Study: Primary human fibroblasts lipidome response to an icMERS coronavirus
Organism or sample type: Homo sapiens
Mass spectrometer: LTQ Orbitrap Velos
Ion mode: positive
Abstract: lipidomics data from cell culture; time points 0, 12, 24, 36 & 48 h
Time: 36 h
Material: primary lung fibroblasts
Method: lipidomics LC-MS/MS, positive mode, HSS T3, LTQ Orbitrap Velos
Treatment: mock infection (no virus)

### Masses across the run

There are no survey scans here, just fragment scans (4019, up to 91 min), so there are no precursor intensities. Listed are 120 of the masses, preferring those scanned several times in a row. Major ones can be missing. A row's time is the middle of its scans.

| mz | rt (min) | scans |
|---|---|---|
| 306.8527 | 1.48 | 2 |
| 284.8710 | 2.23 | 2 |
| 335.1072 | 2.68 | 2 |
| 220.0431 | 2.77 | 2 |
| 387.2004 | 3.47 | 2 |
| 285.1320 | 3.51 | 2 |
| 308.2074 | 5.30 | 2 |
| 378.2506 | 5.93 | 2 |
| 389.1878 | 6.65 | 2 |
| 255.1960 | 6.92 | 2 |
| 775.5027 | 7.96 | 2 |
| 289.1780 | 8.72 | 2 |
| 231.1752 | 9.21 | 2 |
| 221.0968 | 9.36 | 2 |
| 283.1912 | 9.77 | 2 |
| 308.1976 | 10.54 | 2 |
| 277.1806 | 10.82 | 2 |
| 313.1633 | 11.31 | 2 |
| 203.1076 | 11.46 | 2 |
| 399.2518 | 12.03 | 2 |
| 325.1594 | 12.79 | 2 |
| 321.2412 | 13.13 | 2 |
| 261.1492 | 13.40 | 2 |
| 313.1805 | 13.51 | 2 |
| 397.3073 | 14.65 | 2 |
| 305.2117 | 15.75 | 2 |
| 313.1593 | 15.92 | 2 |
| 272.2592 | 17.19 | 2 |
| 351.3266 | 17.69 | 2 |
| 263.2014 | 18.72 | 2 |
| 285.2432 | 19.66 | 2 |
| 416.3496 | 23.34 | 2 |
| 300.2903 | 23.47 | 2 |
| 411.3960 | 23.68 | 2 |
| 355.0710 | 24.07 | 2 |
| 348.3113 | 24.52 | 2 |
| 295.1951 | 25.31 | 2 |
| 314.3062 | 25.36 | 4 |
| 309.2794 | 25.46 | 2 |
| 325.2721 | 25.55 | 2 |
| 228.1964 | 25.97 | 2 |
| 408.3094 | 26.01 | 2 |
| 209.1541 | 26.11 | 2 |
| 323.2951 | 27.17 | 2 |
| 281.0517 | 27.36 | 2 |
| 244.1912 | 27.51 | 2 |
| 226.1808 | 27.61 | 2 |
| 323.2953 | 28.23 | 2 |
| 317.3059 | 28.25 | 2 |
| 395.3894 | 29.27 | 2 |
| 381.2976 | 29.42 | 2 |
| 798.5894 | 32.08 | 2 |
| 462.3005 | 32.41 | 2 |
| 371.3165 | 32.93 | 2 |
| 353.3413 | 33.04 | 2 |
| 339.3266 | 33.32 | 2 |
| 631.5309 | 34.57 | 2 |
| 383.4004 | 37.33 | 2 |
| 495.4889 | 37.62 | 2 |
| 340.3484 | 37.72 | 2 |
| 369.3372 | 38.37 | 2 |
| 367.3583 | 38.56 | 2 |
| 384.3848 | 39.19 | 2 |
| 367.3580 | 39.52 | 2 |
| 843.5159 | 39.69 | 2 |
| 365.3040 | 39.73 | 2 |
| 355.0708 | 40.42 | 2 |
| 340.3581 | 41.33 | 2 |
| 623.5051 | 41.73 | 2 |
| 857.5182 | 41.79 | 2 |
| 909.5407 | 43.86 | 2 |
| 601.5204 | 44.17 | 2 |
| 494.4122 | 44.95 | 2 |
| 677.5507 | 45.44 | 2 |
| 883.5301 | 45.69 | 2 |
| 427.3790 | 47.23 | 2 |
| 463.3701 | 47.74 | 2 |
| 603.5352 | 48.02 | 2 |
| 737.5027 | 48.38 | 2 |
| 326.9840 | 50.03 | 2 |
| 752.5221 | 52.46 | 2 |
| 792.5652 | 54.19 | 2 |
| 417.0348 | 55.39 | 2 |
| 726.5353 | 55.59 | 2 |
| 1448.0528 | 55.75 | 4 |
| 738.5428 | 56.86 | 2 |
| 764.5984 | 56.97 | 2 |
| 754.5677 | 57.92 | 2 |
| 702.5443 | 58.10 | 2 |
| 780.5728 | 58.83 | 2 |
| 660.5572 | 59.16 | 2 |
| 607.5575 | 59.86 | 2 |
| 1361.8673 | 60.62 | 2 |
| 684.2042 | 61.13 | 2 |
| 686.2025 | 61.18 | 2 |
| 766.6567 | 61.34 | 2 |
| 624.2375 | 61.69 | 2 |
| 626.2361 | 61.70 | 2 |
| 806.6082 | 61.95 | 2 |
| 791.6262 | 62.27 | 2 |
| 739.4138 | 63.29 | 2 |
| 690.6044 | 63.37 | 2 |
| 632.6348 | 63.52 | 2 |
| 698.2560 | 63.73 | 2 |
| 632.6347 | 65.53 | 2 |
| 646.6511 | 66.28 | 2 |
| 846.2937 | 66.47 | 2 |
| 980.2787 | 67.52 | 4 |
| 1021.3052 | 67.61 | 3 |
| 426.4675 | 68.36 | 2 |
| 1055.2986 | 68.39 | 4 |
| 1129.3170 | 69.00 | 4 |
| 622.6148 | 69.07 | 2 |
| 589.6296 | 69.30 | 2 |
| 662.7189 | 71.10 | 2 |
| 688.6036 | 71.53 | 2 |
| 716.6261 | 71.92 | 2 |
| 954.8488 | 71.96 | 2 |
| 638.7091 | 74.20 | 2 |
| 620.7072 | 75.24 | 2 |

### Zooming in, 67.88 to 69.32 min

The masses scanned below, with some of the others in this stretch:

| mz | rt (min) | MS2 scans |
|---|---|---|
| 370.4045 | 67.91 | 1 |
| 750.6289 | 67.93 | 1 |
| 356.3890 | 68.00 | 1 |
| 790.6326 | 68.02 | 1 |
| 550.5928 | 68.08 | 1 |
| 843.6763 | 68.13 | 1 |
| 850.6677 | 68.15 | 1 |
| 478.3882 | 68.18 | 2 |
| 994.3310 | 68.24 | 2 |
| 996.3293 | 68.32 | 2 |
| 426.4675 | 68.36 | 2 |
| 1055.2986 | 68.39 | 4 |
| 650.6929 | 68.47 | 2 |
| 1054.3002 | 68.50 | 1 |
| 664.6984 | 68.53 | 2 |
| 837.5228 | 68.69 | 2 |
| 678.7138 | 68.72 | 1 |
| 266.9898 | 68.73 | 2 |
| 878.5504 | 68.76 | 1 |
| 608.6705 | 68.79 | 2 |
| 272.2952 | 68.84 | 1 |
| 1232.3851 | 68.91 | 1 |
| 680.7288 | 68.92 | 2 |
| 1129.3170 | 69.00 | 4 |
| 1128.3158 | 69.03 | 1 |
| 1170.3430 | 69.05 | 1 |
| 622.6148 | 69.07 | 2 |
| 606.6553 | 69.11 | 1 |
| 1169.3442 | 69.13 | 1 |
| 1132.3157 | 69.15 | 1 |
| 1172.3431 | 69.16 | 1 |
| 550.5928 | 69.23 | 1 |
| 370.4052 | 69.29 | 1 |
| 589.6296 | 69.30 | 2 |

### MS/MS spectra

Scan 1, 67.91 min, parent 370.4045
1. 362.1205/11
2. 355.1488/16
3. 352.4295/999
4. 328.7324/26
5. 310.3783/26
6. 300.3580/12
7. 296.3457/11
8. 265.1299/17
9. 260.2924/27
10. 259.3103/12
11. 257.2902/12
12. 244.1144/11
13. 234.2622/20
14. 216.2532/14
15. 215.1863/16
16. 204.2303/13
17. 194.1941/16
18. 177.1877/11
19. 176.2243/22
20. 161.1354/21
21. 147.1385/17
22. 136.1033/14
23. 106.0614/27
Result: Tentative composition C24H52NO+. A better scan would help confirm this. Much of the strong signal is not assigned to this ion.

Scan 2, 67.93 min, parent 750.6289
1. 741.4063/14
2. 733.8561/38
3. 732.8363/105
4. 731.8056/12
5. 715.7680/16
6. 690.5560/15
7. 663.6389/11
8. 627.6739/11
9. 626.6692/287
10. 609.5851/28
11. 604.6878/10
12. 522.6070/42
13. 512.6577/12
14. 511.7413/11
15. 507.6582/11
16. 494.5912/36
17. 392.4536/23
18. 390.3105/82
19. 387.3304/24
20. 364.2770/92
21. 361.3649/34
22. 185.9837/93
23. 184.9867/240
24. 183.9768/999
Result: Tentative composition C45H84NO7+. A better scan would help confirm this. Much of the strong signal is not assigned to this ion.

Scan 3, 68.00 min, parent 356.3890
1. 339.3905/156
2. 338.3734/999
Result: Tentative composition C23H50NO+. A better scan would help confirm this.

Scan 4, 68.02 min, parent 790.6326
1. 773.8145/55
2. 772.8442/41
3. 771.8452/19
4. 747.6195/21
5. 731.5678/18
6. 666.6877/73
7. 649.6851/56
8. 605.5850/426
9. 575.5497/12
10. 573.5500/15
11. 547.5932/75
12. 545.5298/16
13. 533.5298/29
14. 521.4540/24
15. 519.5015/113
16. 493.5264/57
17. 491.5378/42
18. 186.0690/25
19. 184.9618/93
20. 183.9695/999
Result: Ion formula C44H89NO8P+; adduct and structure open. Much of the strong signal is not assigned to this ion.

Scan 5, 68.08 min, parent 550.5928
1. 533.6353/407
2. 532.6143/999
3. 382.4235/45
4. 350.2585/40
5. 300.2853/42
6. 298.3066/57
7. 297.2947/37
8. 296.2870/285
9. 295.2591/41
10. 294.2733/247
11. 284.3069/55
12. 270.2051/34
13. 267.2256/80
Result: Tentative composition C37H76NO+. A better scan would help confirm this.

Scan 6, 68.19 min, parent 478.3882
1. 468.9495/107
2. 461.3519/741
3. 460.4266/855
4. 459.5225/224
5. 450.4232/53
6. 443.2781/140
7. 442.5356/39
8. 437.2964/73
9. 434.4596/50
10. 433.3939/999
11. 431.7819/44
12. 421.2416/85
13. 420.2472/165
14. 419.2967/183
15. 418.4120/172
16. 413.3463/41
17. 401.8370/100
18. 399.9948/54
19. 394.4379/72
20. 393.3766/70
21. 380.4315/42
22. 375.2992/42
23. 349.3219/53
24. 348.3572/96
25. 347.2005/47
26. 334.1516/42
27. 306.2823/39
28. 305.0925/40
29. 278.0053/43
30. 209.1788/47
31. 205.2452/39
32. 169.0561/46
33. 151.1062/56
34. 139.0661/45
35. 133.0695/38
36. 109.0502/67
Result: Tentative composition C29H52NO4+. A better scan would help confirm this.

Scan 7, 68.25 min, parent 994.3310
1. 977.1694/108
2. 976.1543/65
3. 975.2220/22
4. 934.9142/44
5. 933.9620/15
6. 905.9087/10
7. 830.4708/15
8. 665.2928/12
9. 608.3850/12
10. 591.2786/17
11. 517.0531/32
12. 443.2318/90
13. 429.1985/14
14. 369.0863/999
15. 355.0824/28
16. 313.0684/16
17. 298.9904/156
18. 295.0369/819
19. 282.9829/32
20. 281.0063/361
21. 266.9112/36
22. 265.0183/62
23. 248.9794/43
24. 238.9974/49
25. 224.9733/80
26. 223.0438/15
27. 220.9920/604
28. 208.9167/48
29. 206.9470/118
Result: Likely siloxane background ion. A better scan would help confirm this.

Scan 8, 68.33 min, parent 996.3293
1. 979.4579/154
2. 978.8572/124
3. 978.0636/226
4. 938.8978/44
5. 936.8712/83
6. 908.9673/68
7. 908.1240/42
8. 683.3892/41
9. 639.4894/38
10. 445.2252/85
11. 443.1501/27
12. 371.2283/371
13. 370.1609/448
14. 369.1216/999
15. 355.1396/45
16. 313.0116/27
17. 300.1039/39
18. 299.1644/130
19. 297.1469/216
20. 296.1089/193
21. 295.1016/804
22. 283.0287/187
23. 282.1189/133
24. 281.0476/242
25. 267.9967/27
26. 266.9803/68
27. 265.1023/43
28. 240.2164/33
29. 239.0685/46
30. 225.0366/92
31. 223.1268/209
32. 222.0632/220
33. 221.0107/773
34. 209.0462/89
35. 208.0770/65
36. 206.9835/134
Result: Likely siloxane background ion. A better scan would help confirm this.

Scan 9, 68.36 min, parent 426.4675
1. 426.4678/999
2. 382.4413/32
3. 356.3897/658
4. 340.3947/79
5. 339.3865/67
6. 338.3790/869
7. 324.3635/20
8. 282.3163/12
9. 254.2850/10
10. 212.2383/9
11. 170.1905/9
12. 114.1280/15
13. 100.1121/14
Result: Ion formula C28H60NO+; adduct and structure open. Likely class: Organonitrogen compounds.
Peak assignments: 426.4678: precursor; 356.3897: C23H50NO+ (C5H10 lost); 340.3947: C23H50N+ (C5H10O lost); 338.3790: C23H48N+ (C5H12O lost)

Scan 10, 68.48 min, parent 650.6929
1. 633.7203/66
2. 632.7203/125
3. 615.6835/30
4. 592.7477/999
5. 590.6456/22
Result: Likely inorganic or metal-containing ion.

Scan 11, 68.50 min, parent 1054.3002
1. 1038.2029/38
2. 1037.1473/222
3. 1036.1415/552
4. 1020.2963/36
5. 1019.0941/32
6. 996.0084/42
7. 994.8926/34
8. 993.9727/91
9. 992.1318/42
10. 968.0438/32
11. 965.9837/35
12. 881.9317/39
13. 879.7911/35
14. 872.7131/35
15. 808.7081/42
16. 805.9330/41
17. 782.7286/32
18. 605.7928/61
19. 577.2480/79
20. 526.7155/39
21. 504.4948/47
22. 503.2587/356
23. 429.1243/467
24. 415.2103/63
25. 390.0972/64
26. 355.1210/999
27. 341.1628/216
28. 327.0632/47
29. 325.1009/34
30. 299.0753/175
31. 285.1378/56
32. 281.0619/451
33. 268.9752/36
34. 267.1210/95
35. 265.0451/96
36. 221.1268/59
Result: Likely siloxane background ion. A better scan would help confirm this.

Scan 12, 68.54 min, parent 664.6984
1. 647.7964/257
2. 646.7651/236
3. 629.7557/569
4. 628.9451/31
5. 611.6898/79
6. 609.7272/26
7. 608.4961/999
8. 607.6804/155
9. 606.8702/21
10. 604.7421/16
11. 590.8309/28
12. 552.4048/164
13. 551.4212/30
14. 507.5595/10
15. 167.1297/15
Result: Tentative composition C44H90NO2+. A better scan would help confirm this. Much of the strong signal is not assigned to this ion.

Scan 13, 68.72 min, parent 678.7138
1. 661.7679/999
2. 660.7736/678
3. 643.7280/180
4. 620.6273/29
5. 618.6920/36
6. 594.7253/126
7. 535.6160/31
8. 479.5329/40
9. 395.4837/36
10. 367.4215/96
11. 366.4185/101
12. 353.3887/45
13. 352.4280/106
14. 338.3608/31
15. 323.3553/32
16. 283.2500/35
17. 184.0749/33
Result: Likely inorganic or metal-containing ion.

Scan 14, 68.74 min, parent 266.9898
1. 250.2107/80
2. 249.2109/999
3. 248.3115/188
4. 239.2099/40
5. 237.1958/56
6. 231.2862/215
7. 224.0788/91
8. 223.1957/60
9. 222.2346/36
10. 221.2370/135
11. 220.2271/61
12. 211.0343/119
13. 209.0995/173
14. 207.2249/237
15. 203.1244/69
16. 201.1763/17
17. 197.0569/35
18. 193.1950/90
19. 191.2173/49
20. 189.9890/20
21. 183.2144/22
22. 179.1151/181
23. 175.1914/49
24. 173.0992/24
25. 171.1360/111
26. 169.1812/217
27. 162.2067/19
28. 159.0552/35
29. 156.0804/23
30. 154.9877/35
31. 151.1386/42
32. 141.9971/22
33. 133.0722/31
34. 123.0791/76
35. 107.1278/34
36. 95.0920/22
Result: Likely inorganic or metal-containing ion. A better scan would help confirm this.

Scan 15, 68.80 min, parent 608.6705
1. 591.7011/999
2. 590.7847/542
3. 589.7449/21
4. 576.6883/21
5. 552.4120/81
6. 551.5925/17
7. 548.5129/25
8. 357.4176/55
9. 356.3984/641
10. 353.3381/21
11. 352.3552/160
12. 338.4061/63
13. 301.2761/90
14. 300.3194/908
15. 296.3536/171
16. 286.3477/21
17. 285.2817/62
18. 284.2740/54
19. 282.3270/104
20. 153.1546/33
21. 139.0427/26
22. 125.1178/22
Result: Tentative composition C41H86NO+. A better scan would help confirm this.

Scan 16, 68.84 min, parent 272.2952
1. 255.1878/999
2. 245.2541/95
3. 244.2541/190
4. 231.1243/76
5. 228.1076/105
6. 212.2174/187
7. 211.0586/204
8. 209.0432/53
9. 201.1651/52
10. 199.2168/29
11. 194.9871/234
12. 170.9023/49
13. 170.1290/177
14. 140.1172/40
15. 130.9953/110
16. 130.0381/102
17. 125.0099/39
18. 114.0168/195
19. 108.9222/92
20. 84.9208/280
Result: Tentative composition C17H38NO+. A better scan would help confirm this. Much of the strong signal is not assigned to this ion.

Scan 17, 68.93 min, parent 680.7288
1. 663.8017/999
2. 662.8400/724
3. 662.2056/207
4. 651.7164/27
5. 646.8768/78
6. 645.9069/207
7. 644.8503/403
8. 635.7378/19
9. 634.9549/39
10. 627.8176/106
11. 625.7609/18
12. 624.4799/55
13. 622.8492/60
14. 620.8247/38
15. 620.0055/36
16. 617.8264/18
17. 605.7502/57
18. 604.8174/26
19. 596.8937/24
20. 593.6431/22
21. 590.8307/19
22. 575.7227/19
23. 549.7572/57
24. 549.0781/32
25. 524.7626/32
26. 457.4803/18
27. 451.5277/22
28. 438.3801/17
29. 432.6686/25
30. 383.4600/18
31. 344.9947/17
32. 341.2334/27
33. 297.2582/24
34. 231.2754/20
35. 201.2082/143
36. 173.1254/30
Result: Likely inorganic or metal-containing ion.

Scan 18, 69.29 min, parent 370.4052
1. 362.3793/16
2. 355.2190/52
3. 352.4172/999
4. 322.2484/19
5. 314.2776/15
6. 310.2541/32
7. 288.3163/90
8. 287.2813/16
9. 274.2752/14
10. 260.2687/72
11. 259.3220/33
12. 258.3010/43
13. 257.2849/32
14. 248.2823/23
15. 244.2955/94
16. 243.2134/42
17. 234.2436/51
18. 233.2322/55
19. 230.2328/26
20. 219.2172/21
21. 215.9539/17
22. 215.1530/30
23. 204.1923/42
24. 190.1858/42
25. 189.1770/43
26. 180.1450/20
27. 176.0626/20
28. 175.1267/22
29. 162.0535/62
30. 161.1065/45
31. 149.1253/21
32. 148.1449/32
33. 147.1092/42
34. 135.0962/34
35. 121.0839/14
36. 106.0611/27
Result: Tentative composition C24H52NO+. A better scan would help confirm this. Much of the strong signal is not assigned to this ion.

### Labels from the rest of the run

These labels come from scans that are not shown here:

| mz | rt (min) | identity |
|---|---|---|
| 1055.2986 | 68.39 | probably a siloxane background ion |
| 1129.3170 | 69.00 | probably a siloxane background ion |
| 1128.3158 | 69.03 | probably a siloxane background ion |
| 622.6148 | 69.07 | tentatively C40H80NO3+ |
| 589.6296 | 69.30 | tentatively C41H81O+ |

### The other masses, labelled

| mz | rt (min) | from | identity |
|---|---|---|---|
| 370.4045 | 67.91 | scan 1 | tentatively C24H52NO+ (the spectrum may be mixed) |
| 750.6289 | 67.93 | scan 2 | tentatively C45H84NO7+ (the spectrum may be mixed) |
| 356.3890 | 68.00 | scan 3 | tentatively C23H50NO+ |
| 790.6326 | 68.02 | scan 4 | probably C44H89NO8P+ (the spectrum may be mixed) |
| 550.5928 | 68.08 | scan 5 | tentatively C37H76NO+ |
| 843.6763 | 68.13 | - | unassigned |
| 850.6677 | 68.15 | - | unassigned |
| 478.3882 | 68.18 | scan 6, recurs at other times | tentatively C29H52NO4+ (perhaps background, or a peak's tail) |
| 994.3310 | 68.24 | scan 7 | probably a siloxane background ion |
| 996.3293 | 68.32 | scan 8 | probably a siloxane background ion |
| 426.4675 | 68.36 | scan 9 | C28H60NO+ |
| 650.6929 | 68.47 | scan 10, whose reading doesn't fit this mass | unassigned |
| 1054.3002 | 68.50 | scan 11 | probably a siloxane background ion |
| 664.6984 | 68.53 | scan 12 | tentatively C44H90NO2+ (the spectrum may be mixed) |
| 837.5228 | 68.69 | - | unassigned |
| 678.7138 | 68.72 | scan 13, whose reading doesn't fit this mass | unassigned |
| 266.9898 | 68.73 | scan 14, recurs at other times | probably an inorganic or metal-containing ion (perhaps background, or a peak's tail) |
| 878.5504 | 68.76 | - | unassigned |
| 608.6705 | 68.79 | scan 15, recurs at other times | tentatively C41H86NO+ (perhaps background, or a peak's tail) |
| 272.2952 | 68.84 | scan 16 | tentatively C17H38NO+ (the spectrum may be mixed) |
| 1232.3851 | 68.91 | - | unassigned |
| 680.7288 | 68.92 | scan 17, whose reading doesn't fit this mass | unassigned |
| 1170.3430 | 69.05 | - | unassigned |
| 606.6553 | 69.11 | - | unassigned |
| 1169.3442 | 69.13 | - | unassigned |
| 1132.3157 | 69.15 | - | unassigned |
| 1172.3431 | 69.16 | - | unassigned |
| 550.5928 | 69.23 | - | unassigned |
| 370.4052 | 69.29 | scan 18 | tentatively C24H52NO+ (the spectrum may be mixed) |